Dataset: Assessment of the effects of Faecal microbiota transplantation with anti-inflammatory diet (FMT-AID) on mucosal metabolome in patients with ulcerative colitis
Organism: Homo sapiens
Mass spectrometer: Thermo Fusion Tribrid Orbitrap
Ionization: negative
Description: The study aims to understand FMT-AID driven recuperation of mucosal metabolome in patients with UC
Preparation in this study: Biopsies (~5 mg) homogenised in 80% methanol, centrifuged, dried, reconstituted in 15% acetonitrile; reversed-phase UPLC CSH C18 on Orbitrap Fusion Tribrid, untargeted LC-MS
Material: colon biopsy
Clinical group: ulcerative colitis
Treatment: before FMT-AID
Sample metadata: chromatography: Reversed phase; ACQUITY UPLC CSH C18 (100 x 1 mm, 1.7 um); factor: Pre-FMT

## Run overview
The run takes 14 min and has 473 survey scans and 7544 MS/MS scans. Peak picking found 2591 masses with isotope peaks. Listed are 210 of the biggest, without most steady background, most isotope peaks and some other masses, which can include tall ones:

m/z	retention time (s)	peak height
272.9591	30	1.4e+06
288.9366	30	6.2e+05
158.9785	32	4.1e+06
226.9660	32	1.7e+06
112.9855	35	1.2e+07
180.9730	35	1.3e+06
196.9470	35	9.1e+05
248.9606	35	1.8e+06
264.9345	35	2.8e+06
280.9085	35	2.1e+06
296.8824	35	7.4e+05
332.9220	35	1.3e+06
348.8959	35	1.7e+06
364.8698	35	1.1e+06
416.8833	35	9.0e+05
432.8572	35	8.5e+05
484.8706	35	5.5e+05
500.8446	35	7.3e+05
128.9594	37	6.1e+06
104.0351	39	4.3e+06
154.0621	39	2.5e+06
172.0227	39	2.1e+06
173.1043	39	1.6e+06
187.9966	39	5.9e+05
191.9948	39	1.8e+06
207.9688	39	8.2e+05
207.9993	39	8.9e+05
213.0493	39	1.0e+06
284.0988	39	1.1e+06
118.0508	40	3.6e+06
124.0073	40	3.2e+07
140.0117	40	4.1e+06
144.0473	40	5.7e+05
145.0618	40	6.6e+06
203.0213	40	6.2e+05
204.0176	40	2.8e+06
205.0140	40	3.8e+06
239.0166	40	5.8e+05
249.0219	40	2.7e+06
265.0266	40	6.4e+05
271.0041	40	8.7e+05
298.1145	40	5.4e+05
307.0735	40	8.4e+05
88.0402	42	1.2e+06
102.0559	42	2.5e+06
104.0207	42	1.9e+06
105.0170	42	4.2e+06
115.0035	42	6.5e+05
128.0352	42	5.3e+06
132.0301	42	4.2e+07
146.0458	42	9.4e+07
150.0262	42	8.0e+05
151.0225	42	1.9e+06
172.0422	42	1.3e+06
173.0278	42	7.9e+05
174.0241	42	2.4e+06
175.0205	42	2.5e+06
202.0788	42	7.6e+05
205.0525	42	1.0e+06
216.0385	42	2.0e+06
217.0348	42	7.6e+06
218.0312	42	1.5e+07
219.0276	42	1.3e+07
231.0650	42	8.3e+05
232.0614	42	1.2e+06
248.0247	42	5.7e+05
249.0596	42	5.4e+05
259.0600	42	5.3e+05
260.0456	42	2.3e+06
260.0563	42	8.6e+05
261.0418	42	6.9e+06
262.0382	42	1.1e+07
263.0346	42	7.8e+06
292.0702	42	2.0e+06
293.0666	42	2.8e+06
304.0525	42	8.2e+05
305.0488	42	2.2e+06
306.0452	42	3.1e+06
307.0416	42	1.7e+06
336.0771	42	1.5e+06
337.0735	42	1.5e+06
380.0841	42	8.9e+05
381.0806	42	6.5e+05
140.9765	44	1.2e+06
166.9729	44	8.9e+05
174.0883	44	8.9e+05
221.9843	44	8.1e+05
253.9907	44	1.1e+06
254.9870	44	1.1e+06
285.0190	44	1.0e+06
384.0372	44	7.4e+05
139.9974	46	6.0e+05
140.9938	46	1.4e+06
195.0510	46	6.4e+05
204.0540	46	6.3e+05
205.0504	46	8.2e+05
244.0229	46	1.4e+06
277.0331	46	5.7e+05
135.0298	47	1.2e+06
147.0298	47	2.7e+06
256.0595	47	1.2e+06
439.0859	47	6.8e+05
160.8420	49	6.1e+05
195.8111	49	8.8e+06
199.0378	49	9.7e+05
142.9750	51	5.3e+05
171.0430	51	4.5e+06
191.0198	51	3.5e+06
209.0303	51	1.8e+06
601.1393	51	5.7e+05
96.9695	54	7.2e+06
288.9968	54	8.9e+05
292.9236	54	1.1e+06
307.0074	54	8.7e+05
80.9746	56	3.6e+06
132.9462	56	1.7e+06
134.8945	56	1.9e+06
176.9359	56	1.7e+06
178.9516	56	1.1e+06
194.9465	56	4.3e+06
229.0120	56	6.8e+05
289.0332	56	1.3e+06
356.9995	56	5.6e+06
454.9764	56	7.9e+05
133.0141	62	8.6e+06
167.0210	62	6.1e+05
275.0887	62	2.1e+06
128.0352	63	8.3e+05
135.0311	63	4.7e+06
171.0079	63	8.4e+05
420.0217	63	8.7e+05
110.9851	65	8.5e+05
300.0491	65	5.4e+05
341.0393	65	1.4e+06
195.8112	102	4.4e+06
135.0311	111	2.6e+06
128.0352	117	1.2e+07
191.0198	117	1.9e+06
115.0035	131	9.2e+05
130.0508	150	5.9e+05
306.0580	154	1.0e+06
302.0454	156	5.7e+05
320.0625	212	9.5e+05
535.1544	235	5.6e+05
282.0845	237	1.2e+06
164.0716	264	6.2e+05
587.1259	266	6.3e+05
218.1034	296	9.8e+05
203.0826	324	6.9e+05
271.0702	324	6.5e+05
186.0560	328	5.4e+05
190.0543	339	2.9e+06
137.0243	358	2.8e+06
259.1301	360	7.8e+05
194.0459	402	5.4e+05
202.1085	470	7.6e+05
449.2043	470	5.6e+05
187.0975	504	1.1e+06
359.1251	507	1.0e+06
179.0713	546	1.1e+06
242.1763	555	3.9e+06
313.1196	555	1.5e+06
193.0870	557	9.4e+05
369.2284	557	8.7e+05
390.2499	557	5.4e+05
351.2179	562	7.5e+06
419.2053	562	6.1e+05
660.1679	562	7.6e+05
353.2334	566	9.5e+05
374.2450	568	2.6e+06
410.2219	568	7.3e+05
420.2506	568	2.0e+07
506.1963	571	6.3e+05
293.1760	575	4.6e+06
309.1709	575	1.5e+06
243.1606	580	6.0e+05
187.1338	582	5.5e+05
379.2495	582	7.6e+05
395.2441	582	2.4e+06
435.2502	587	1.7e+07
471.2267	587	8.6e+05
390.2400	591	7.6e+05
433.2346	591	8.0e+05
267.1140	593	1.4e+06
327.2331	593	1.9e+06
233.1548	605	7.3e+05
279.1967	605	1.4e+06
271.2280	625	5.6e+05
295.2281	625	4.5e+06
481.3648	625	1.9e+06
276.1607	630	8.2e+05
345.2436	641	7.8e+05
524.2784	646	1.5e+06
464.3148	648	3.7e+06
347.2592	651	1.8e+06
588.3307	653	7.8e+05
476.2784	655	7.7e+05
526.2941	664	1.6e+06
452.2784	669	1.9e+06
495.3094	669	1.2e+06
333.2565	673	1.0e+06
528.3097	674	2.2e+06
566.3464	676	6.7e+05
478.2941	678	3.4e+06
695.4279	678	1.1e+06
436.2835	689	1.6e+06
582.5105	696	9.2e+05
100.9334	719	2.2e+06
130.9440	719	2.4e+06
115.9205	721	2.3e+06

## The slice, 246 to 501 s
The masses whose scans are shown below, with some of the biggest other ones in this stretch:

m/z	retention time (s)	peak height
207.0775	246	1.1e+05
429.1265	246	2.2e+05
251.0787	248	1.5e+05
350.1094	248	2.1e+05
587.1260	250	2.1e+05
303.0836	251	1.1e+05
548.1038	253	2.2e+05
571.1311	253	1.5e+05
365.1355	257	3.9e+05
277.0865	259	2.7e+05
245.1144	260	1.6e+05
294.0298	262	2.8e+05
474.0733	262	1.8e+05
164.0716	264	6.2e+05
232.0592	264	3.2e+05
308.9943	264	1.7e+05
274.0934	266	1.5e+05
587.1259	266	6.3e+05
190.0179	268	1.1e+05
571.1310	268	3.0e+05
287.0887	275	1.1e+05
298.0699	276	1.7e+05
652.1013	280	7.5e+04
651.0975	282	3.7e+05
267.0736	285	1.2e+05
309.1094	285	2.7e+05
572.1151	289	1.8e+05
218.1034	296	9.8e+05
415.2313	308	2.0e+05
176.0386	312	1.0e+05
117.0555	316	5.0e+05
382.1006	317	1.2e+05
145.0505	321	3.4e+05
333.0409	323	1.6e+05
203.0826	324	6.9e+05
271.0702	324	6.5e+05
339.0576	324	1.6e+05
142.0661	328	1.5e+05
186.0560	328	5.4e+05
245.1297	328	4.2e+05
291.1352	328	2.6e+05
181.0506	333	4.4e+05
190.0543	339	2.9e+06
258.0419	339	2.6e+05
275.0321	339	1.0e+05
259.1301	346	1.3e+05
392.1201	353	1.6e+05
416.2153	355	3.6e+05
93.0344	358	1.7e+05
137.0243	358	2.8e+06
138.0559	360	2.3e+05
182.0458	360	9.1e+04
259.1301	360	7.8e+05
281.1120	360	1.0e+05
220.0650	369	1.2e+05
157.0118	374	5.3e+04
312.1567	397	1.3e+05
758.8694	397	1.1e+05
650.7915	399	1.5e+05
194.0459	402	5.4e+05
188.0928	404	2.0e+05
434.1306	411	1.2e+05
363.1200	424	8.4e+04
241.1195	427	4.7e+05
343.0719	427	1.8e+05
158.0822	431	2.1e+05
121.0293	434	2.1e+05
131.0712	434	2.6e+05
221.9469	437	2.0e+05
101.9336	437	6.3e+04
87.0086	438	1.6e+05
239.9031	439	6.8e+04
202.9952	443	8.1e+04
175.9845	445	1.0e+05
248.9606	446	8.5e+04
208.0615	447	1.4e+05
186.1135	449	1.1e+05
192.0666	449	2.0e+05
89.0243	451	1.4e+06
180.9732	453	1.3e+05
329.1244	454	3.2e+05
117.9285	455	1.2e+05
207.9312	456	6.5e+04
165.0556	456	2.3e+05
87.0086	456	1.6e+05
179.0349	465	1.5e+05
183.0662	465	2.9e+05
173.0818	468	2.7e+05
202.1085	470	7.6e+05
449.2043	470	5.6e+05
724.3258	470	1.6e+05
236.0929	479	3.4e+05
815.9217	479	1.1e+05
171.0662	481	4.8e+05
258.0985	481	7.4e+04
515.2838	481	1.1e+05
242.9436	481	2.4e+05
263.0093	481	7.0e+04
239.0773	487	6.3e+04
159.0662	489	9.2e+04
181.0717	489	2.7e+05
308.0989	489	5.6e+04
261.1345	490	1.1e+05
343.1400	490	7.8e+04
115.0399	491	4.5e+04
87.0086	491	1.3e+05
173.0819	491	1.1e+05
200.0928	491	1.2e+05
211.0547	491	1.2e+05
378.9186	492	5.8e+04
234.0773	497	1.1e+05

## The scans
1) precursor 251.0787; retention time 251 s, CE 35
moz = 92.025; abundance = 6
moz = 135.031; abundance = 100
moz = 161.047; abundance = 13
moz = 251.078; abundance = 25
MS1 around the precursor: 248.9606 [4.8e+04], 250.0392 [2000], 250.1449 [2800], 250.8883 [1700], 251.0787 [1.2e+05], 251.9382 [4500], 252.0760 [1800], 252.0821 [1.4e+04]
The ion is C10H11N4O4-. Likely class: Purine nucleosides.
Assigned peaks:
- 92.025 C4H2N3-
- 135.031 C5H3N4O-
- 161.047 C7H5N4O-
- 251.078 C10H11N4O4- (precursor)

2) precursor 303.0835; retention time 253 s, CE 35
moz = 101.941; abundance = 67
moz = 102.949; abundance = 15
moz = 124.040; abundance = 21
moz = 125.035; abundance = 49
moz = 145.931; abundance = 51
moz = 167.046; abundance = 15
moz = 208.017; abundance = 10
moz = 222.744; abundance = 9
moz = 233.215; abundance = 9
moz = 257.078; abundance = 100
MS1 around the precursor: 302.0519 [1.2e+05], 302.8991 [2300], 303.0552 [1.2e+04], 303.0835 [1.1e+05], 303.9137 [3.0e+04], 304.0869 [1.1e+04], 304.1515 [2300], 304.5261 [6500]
The ion is C11H15N2O8-. Likely class: Pyrimidine nucleosides.
Assigned peaks:
- 124.040 C6H6NO2-
- 125.035 C5H5N2O2-
- 167.046 C7H7N2O3-
- 257.078 C10H13N2O6-

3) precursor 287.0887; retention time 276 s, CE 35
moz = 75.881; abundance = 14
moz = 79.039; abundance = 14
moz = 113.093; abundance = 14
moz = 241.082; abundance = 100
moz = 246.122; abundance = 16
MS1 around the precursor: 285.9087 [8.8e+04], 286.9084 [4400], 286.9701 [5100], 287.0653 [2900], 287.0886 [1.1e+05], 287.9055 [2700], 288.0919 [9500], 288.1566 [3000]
The ion is C11H15N2O7-.
Assigned peaks:
- 241.082 C10H13N2O5-

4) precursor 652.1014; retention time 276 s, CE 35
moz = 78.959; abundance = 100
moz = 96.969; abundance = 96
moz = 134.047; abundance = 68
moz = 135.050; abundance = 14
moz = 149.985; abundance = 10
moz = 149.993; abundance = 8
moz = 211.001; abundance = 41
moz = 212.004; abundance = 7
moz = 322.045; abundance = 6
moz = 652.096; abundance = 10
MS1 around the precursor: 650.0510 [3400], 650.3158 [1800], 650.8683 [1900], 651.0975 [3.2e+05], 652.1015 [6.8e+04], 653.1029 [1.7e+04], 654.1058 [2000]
Tentatively Nc1ccn(C2OC(CO)C(OP(=O)(O)OP(=O)(O)OCC3OC(n4cnc5c(N)ncnc54)C(O)C3O)C2O)c(=O)n1 or a related isomer (C19H26N8O14P2, [M-H]-). Likely class: Pyrimidine nucleotides. What was isolated is the M+1 isotope of that ion.

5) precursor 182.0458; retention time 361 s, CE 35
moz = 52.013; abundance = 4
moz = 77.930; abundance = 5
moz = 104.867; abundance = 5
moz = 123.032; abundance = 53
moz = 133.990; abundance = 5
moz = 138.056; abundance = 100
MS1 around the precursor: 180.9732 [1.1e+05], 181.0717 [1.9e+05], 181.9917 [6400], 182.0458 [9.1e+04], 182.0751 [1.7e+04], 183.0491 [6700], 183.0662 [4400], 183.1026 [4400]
The ion is C8H8NO4-.
Assigned peaks:
- 123.032 C6H5NO2-•
- 138.056 C7H8NO2-

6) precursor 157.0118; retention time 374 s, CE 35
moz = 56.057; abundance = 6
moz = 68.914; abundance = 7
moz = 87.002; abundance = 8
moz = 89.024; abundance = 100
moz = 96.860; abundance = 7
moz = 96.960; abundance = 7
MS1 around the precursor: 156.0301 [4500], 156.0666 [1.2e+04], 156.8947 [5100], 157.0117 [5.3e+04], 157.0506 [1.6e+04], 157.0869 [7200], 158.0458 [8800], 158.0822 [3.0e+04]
The ion is C4H6NaO5-. Another ion of the same compound would help confirm this.
Assigned peaks:
- 89.024 C3H5O3-

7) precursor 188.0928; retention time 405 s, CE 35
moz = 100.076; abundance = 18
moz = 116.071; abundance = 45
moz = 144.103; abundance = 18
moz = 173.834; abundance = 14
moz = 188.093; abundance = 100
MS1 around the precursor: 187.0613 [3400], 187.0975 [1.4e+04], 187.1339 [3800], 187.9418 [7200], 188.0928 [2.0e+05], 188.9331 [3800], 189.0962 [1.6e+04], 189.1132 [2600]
Ion C8H14NO4-, likely [M-H]- of C8H15NO4; structure open.
Assigned peaks:
- 100.076 C5H10NO-
- 116.071 C5H10NO2-
- 144.103 C7H14NO2-
- 188.093 C8H14NO4- (precursor)
Candidates for C8H15NO4 [M-H]-, with the chance of each:
- N-Lactoyl-valine (N-Lac-Val), CC(O)C(=O)NC(C(=O)O)C(C)C 0.44
- other 0.56

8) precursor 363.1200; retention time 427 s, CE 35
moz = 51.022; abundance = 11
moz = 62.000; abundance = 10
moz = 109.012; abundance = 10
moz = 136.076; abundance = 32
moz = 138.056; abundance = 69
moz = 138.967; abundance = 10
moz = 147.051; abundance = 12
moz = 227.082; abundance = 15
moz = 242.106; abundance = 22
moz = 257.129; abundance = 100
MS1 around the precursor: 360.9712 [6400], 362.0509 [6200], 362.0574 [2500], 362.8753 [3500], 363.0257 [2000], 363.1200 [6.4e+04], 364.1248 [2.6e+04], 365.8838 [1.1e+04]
Tentative composition C17H19N2O7-.
Assigned peaks:
- 136.076 C8H10NO-
- 138.056 C7H8NO2-
- 227.082 C13H11N2O2-
- 242.106 C14H14N2O2-•
- 257.129 C15H17N2O2-

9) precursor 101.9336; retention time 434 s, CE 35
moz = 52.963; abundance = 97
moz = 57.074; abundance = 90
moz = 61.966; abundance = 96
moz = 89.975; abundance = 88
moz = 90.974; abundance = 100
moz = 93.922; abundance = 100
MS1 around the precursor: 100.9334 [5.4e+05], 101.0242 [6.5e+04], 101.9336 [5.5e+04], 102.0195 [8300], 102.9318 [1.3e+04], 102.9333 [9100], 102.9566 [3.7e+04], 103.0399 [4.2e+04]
Likely inorganic or metal-containing ion.

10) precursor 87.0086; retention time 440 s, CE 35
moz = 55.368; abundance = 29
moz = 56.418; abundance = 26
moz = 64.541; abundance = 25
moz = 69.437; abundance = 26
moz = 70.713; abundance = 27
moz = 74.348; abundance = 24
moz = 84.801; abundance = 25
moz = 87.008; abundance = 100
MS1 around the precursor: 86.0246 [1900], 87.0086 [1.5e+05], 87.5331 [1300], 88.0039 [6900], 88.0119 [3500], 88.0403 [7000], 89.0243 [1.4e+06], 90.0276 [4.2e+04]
The ion is C3H3O3-. Possibly formed in the source. Some main peaks are unassigned, so the spectrum may be mixed.

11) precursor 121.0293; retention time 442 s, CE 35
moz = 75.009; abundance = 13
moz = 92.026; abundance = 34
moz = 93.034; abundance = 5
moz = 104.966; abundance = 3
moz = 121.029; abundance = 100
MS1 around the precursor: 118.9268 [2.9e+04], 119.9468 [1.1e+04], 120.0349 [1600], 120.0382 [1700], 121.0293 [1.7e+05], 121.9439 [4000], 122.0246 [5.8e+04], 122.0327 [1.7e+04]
Tentatively 4-hydroxybenzaldehyde, O=Cc1ccc(O)cc1 or a related isomer (C7H6O2, [M-H]-). Likely class: Organooxygen compounds.
Assigned peaks:
- 92.026 C6H4O-•
- 93.034 C6H5O-
- 121.029 C7H5O2- (precursor)
Candidates for C7H6O2 [M-H]-, with the chance of each:
- 4-hydroxybenzaldehyde, O=Cc1ccc(O)cc1 0.50
- 3-Hydroxybenzaldehyde, O=Cc1cccc(O)c1 0.18
- 3-(hydroxymethylidene)cyclopenta-1,4-diene-1-carbaldehyde, O=CC1=CC(=CO)C=C1 0.04
- other 0.28

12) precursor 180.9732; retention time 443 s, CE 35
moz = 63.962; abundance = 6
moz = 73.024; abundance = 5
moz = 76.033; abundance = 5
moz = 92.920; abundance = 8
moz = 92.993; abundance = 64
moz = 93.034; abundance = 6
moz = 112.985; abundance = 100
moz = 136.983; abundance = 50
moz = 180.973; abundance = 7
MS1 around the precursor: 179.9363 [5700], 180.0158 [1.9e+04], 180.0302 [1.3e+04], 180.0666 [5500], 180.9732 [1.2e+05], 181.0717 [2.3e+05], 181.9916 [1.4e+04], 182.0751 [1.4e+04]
Likely inorganic or metal-containing ion. The spectrum may be mixed.

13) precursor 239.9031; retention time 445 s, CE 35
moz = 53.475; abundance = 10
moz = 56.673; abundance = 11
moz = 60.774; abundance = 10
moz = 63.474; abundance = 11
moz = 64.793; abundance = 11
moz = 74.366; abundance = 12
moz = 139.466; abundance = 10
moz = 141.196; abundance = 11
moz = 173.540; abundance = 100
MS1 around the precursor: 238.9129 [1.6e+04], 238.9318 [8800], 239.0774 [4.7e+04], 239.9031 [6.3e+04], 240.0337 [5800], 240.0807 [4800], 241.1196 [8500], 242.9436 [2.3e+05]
Likely iron adduct ion: FeC3H4O7S-. This scan alone may not settle the call.

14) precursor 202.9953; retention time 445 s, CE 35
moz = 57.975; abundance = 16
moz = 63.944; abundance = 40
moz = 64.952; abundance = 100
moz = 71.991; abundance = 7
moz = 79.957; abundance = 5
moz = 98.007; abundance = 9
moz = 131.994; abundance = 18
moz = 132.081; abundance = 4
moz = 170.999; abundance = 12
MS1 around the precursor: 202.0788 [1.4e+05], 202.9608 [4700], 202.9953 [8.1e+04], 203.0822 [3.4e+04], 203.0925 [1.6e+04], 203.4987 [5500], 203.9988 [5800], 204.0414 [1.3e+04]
Formula only (level 4): C6H8N2O2S2, [M-H]-.
Assigned peaks:
- 57.975 CNS-
- 64.952 HS2-
- 71.991 C2H2NS-
- 98.007 C4H4NS-
- 131.994 C4H6NS2-

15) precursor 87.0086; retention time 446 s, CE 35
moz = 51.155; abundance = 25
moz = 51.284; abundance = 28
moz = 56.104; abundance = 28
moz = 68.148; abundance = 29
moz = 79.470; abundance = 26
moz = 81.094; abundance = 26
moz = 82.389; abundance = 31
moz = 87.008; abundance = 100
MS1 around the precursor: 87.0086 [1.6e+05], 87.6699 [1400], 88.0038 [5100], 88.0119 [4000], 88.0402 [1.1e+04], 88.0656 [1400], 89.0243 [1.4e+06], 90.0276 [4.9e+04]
The ion is C3H3O3-. Possibly formed in the source. Some main peaks are unassigned, so the spectrum may be mixed.

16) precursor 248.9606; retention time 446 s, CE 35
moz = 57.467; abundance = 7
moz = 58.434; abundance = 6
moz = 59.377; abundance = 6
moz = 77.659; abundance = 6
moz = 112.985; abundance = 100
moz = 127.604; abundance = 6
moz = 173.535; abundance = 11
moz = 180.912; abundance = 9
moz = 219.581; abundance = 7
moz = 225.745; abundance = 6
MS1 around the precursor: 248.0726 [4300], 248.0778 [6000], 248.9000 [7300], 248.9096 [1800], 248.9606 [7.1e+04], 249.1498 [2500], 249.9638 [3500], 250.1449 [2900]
Likely inorganic or metal-containing ion. This scan alone may not settle the call.

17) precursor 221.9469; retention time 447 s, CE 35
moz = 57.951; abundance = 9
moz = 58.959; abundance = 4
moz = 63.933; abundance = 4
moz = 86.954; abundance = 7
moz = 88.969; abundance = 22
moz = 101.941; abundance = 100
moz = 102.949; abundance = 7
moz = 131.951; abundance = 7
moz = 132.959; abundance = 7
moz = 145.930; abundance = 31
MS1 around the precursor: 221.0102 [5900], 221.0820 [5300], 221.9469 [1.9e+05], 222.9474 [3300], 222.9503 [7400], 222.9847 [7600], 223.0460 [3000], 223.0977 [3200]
Likely inorganic or metal-containing ion.

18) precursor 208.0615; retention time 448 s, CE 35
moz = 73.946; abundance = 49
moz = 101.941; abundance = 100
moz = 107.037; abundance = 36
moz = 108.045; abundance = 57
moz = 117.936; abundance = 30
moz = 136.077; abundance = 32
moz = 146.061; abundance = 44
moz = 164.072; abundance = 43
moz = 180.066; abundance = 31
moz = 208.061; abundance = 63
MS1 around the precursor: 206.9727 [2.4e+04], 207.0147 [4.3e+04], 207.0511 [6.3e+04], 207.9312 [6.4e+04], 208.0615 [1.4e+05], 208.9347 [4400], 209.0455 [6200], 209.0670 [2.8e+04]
Tentative composition C10H10NO4-.
Assigned peaks:
- 107.037 C6H5NO-•
- 108.045 C6H6NO-
- 136.077 C8H10NO-
- 146.061 C9H8NO-
- 164.072 C9H10NO2-
- 180.066 C9H10NO3-
- 208.061 C10H10NO4- (precursor)

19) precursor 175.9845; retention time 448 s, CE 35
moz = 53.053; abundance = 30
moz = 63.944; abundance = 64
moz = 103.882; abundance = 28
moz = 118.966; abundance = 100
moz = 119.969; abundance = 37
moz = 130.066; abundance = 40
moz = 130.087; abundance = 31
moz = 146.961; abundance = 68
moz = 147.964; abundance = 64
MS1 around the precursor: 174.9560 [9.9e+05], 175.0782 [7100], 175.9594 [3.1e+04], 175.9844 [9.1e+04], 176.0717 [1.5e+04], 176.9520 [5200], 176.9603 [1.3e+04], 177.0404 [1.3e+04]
Likely inorganic or metal-containing ion.

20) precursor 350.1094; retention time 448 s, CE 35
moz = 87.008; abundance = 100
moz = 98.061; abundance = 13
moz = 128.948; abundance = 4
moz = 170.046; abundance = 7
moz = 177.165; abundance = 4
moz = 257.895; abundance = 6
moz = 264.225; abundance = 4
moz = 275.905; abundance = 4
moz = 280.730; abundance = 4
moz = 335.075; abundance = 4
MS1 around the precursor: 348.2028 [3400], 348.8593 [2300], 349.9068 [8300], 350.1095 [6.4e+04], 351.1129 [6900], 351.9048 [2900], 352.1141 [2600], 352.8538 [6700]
Ion C13H20NO10-, likely [M-H]- of C13H21NO10; structure open. Likely class: Organooxygen compounds. This scan alone may not settle the call.
Assigned peaks:
- 87.008 C3H3O3-
- 98.061 C5H8NO-
- 170.046 C7H8NO4-
Candidates for C13H21NO10 [M-H]-, with the chance of each:
- N-Acetyl-9-O-acetylneuraminic acid, CC(=O)NC1C(O)CC(O)(C(=O)O)OC1C(O)C(O)COC(C)=O 0.35
- 7-O-Acetyl-N-acetylneuraminic acid, CC(=O)NC1C(O)CC(O)(C(=O)O)OC1C(OC(C)=O)C(O)CO 0.10
- CC(=O)NC1C(OC(C)=O)CC(O)(C(=O)O)OC1C(O)C(O)CO 0.06
- other 0.49

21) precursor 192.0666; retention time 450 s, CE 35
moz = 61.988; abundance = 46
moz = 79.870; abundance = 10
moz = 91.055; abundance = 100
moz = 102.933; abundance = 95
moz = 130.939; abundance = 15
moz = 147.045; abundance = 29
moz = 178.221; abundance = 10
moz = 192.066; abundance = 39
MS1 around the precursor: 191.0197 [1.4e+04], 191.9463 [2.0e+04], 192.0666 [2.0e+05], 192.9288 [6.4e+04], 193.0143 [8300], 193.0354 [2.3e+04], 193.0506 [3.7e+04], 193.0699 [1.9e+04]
The ion is C10H10NO3-.
Assigned peaks:
- 91.055 C7H7-
- 147.045 C9H7O2-
- 192.066 C10H10NO3- (precursor)

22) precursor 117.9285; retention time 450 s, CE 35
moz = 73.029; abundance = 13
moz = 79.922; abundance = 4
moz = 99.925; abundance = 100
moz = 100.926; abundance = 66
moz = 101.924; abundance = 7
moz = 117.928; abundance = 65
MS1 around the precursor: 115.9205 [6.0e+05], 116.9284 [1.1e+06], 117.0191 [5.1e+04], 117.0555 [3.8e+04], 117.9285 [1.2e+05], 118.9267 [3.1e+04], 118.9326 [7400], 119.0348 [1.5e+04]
Likely inorganic or metal-containing ion.

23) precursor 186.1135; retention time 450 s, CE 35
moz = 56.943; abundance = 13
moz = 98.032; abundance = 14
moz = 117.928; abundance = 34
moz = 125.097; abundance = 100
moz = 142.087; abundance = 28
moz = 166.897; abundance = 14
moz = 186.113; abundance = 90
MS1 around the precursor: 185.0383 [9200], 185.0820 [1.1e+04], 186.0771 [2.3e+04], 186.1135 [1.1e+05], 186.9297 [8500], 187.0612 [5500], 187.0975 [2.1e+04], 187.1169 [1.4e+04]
Tentative composition C9H16NO3-.
Assigned peaks:
- 125.097 C8H13O-
- 142.087 C7H12NO2-
- 186.113 C9H16NO3- (precursor)

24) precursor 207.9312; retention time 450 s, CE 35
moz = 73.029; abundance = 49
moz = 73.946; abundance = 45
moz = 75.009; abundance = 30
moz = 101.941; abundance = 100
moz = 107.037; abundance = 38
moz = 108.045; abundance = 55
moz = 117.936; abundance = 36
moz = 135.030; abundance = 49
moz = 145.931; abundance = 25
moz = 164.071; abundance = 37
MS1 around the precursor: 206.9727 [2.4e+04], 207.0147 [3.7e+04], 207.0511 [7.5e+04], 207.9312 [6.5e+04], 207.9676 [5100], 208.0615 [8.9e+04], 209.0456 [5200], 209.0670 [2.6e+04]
Likely inorganic or metal-containing ion. This scan alone may not settle the call. The spectrum may be mixed.

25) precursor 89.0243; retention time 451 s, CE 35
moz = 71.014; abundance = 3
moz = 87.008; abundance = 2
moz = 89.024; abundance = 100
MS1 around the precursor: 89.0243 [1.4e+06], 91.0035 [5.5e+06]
Ion C3H5O3-, likely [M-H]- of C3H6O3; structure open.
Assigned peaks:
- 71.014 C3H3O2-
- 89.024 C3H5O3- (precursor)
Candidates for C3H6O3 [M-H]-, with the chance of each:
- Lactic acid, CC(O)C(=O)O 0.49
- Dihydroxyacetone, O=C(CO)CO 0.08
- other 0.43

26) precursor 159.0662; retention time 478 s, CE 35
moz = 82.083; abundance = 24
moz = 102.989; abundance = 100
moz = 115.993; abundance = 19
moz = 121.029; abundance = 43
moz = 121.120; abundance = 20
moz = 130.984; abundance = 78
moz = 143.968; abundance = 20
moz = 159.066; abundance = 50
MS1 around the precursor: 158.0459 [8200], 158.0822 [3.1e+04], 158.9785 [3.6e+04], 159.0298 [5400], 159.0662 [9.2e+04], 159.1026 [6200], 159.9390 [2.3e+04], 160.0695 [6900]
The ion is C7H11O4-. This scan alone may not settle the call. Some main peaks are unassigned, so the spectrum may be mixed.

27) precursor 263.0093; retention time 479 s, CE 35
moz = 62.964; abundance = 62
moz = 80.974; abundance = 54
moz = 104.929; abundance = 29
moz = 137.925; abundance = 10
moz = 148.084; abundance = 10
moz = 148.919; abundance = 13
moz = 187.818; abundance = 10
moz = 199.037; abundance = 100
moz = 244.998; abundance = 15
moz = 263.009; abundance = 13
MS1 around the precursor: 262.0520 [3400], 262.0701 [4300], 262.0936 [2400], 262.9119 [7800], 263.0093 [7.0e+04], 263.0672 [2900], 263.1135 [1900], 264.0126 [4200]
Tentative composition C5H13O8P2-.

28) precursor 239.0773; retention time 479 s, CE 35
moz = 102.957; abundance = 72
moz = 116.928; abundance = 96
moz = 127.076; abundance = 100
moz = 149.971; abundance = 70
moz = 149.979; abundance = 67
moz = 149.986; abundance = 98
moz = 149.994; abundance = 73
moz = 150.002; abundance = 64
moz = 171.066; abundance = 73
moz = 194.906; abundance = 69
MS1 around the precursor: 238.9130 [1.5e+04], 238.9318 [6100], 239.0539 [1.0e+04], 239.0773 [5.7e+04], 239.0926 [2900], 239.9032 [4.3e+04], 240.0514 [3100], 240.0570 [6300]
Tentative composition C8H15O8-. This scan alone may not settle the call. Some main peaks are unassigned, so the spectrum may be mixed.

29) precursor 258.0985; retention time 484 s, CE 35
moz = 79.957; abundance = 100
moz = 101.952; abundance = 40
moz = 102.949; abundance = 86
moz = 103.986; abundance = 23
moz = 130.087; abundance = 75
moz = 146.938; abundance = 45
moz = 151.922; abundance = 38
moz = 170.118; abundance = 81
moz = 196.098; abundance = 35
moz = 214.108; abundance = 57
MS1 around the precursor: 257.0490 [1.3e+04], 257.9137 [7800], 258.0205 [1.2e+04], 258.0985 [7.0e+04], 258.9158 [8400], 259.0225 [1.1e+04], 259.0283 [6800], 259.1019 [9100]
Tentative composition C11H16NO6-. Some main peaks are unassigned, so the spectrum may be mixed.

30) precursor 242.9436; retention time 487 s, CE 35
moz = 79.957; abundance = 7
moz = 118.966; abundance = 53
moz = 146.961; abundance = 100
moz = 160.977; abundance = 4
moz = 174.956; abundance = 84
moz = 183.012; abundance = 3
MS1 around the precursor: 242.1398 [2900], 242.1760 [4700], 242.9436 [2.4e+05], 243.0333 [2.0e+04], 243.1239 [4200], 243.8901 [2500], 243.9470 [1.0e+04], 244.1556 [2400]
Likely inorganic or metal-containing ion. This scan alone may not settle the call.

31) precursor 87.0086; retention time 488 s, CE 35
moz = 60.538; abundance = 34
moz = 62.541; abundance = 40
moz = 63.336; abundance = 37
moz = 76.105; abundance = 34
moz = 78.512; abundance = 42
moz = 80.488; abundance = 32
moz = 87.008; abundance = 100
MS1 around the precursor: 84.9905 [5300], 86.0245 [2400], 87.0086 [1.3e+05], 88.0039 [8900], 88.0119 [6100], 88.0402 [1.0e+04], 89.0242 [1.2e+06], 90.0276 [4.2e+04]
The ion is C3H3O3-. Possibly formed in the source. Some main peaks are unassigned, so the spectrum may be mixed.

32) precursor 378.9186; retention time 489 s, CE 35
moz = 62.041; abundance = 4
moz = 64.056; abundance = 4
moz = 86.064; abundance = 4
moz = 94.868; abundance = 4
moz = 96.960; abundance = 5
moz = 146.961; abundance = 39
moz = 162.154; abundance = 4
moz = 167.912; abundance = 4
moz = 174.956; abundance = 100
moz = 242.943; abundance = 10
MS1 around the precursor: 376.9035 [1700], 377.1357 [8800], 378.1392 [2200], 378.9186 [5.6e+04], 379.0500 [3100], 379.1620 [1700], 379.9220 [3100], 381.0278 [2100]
Likely inorganic or metal-containing ion.

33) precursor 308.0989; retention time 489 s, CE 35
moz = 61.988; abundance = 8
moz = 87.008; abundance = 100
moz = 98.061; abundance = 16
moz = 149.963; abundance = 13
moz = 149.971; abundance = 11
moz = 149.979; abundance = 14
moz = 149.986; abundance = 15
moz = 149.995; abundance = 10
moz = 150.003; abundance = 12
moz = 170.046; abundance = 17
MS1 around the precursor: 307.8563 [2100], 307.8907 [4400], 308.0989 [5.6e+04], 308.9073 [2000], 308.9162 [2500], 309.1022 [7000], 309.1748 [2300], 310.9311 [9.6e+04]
Tentatively N-acetylneuraminate, CC(=O)NC1C(O)CC(O)(C(=O)O)OC1C(O)C(O)CO (C11H19NO9, [M-H]-).
Assigned peaks:
- 87.008 C3H3O3-
- 98.061 C5H8NO-
- 170.046 C7H8NO4-
Candidates for C11H19NO9 [M-H]-, with the chance of each:
- N-acetylneuraminate, CC(=O)NC1C(O)CC(O)(C(=O)O)OC1C(O)C(O)CO 0.67
- Aceneuramic acid, CC(=O)NC(C(O)CC(=O)C(=O)O)C(O)C(O)C(O)CO 0.06
- other 0.27

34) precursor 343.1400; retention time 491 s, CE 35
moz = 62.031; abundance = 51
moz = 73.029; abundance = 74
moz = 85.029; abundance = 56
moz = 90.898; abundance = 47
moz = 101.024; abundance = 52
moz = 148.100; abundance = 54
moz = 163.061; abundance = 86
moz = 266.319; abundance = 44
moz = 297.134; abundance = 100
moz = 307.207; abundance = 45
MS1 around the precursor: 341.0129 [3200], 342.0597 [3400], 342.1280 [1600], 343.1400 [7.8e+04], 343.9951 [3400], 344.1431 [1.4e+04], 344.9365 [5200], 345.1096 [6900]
Tentative composition C16H23O8-. Some main peaks are unassigned, so the spectrum may be mixed.

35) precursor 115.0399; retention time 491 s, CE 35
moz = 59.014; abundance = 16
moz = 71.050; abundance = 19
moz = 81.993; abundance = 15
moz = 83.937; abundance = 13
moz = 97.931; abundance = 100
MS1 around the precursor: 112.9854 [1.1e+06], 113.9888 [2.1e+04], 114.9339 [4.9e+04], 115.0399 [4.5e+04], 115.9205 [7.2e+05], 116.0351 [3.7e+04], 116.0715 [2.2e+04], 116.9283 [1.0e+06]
No confident match or formula. The spectrum may be mixed.

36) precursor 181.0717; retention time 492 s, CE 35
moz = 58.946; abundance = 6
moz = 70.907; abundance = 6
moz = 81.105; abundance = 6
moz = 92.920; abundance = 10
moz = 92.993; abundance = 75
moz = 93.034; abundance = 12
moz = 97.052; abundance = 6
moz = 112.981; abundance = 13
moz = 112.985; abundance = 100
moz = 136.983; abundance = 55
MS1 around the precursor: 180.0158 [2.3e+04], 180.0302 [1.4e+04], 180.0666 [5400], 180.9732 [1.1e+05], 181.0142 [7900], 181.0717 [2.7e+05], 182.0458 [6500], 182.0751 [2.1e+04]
Tentative composition C6H13O6-. This scan alone may not settle the call. Some main peaks are unassigned, so the spectrum may be mixed.

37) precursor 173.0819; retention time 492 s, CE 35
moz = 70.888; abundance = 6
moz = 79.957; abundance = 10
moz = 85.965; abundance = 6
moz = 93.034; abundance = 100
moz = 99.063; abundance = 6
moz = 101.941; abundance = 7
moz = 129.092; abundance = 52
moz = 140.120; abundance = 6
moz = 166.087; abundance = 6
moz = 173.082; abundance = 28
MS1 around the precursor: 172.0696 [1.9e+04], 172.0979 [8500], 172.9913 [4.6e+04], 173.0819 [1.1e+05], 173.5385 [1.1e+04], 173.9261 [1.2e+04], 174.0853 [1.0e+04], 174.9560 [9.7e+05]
The ion is C8H13O4-. This scan alone may not settle the call.
Assigned peaks:
- 93.034 C6H5O-
- 129.092 C7H13O2-
- 173.082 C8H13O4- (precursor)

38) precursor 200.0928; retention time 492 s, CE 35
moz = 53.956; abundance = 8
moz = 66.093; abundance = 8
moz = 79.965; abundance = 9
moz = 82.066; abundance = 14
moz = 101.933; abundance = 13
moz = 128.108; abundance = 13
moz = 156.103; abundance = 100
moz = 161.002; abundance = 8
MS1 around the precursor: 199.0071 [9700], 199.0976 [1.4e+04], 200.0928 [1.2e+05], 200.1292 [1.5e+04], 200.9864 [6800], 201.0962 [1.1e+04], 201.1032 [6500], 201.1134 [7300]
Ion C9H14NO4-, likely [M-H]- of C9H15NO4; structure open.
Assigned peaks:
- 82.066 C5H8N-
- 128.108 C7H14NO-
- 156.103 C8H14NO2-

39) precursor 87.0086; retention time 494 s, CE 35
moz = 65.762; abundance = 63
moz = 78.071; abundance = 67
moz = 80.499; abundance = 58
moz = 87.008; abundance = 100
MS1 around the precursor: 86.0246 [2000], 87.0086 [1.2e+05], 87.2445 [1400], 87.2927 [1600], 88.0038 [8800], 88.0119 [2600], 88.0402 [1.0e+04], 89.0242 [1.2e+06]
Tentative composition C3H3O3-. Possibly formed in the source. Some main peaks are unassigned, so the spectrum may be mixed.

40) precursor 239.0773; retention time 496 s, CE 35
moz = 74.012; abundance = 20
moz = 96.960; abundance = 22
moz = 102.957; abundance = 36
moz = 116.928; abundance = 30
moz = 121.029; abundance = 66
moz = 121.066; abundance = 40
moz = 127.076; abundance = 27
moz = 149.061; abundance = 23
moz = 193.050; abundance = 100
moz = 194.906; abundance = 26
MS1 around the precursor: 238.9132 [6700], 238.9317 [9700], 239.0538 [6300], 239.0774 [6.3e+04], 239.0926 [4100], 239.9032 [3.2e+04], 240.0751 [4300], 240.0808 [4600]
Tentative composition C8H15O8-. This scan alone may not settle the call. Some main peaks are unassigned, so the spectrum may be mixed.

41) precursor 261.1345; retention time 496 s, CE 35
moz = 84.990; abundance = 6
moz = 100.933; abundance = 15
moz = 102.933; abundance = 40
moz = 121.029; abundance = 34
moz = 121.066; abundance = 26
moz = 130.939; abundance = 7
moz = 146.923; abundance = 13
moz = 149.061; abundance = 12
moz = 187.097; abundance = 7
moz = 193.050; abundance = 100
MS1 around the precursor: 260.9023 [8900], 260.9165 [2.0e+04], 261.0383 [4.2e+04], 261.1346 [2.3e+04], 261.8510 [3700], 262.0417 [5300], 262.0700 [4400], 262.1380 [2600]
Tentative composition C12H21O6-. Some main peaks are unassigned, so the spectrum may be mixed. The spectrum may be mixed.

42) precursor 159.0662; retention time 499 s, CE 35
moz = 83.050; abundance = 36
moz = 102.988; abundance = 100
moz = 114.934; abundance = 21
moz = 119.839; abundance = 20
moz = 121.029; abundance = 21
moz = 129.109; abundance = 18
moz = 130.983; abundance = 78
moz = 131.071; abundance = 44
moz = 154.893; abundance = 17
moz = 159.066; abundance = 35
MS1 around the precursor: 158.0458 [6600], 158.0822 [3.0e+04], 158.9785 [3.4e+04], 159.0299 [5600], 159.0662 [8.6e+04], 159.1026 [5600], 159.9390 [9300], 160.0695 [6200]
Tentative composition C7H11O4-. This scan alone may not settle the call. Some main peaks are unassigned, so the spectrum may be mixed.

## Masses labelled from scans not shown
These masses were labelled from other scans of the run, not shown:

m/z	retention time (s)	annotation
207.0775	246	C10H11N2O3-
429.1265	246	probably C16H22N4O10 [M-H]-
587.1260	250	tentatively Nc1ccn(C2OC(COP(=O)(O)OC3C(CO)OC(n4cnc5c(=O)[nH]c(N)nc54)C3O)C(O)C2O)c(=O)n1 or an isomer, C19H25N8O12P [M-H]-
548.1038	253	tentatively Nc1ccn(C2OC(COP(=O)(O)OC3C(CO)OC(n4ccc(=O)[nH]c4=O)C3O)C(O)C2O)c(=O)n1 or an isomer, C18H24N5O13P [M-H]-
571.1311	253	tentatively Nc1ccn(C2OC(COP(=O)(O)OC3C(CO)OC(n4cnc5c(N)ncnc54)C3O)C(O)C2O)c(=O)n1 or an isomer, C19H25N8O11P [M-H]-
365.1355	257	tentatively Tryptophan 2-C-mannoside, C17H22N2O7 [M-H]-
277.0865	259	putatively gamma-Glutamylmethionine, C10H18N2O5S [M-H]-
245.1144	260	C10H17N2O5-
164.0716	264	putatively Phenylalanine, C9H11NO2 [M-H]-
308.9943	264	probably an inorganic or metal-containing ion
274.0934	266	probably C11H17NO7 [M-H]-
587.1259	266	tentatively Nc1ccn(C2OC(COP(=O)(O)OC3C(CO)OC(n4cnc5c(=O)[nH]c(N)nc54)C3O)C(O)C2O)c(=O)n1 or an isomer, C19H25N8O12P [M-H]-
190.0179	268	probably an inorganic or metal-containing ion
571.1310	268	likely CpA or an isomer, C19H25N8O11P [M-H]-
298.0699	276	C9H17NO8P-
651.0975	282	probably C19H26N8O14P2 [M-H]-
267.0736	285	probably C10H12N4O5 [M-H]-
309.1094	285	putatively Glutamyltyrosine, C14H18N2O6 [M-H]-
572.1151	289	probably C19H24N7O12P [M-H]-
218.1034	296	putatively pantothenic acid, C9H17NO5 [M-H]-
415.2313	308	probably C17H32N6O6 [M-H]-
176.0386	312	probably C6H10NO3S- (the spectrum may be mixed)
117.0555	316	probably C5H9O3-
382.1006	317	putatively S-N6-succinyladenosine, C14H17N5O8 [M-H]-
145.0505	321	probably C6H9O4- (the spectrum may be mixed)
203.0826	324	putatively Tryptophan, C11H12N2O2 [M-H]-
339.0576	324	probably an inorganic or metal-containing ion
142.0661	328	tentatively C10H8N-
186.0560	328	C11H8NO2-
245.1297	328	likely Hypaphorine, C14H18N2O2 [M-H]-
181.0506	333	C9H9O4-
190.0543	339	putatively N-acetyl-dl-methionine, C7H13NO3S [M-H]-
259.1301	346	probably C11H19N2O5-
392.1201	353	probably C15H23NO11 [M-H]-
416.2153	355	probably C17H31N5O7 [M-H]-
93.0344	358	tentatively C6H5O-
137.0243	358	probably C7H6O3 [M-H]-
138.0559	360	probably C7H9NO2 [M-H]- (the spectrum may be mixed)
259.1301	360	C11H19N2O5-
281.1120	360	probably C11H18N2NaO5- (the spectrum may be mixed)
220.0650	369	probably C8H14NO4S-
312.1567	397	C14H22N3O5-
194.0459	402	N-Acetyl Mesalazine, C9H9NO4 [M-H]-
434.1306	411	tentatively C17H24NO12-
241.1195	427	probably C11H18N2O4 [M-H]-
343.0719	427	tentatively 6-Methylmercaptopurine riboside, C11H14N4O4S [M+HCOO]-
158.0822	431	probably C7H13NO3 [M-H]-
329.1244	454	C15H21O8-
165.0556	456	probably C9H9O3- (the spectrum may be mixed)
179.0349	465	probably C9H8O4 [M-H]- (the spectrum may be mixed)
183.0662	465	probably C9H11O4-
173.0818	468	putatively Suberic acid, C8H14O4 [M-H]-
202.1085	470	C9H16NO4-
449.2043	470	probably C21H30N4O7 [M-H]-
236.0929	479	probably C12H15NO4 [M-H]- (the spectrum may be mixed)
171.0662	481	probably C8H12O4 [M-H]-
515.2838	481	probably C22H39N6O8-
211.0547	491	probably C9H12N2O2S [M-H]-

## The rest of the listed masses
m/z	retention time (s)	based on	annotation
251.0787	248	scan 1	C10H11N4O4-
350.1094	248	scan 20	probably C13H21NO10 [M-H]-
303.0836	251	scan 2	C11H15N2O8-
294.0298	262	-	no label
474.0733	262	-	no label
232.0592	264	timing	probably [M-H+HCOONa]- of the molecule that gives 164.0716 (putatively Phenylalanine)
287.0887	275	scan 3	C11H15N2O7-
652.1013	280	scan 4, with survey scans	probably an isotope peak of 651.0975
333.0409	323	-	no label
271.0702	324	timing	probably [M-H+HCOONa]- of the molecule that gives 203.0826 (putatively Tryptophan)
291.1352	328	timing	probably [M+HCOO]- of the molecule that gives 245.1297 (likely Hypaphorine)
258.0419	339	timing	probably [M-H+HCOONa]- of the molecule that gives 190.0543 (putatively N-acetyl-dl-methionine)
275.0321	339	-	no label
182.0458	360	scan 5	C8H8NO4-
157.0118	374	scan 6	probably C4H6NaO5-
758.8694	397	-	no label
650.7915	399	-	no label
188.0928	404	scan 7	probably C8H15NO4 [M-H]-
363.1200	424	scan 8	tentatively C17H19N2O7-
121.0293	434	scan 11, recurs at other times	tentatively 4-hydroxybenzaldehyde or an isomer, C7H6O2 [M-H]- (perhaps background, or a peak's tail)
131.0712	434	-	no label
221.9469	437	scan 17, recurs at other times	probably an inorganic or metal-containing ion (perhaps background, or a peak's tail)
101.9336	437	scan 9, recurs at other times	probably an inorganic or metal-containing ion (perhaps background, or a peak's tail)
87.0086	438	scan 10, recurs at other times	probably C3H3O3- (the spectrum may be mixed) (perhaps background, or a peak's tail)
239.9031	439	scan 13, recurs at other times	probably an iron adduct ion (perhaps background, or a peak's tail)
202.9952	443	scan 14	probably C6H8N2O2S2 [M-H]-
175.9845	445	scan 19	probably an inorganic or metal-containing ion
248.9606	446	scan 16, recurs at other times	probably an inorganic or metal-containing ion (perhaps background, or a peak's tail)
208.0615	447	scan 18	tentatively C10H10NO4-
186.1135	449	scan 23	tentatively C9H16NO3-
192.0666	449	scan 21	C10H10NO3-
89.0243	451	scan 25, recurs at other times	probably C3H6O3 [M-H]- (perhaps background, or a peak's tail)
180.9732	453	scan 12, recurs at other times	probably an inorganic or metal-containing ion (perhaps background, or a peak's tail)
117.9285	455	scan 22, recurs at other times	probably an inorganic or metal-containing ion (perhaps background, or a peak's tail)
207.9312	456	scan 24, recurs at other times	probably an inorganic or metal-containing ion (perhaps background, or a peak's tail)
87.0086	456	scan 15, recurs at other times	probably C3H3O3- (the spectrum may be mixed) (perhaps background, or a peak's tail)
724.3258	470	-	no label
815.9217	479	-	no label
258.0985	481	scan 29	tentatively C11H16NO6- (the spectrum may be mixed)
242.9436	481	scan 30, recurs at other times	probably an inorganic or metal-containing ion (perhaps background, or a peak's tail)
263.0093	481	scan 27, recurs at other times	tentatively C5H13O8P2- (perhaps background, or a peak's tail)
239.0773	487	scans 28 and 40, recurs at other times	tentatively C8H15O8- (the spectrum may be mixed) (perhaps background, or a peak's tail)
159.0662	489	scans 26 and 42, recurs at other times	probably C7H11O4- (the spectrum may be mixed) (perhaps background, or a peak's tail)
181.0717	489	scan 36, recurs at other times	tentatively C6H13O6- (the spectrum may be mixed) (perhaps background, or a peak's tail)
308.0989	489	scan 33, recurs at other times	tentatively N-acetylneuraminate, C11H19NO9 [M-H]- (perhaps background, or a peak's tail)
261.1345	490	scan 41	tentatively C12H21O6- (the spectrum may be mixed)
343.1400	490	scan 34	tentatively C16H23O8- (the spectrum may be mixed)
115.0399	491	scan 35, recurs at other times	no label (perhaps background, or a peak's tail)
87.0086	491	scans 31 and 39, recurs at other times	probably C3H3O3- (the spectrum may be mixed) (perhaps background, or a peak's tail)
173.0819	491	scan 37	probably C8H13O4-
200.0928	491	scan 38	probably C9H15NO4 [M-H]-
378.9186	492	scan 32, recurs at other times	probably an inorganic or metal-containing ion (perhaps background, or a peak's tail)
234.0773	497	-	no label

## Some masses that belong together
- At 264 s, 2 masses probably come from one molecule, putatively Phenylalanine (C9H11NO2): 164.0716 [M-H]- and 232.0592 [M-H+HCOONa]-.
- At 324 s, 2 masses probably come from one molecule, putatively Tryptophan (C11H12N2O2): 203.0826 [M-H]- and 271.0702 [M-H+HCOONa]-.
- At 328 s, 2 masses probably come from one molecule, likely Hypaphorine (C14H18N2O2): 245.1297 [M-H]- and 291.1352 [M+HCOO]-.
- At 339 s, 2 masses probably come from one molecule, putatively N-acetyl-dl-methionine (C7H13NO3S): 190.0543 [M-H]- and 258.0419 [M-H+HCOONa]-.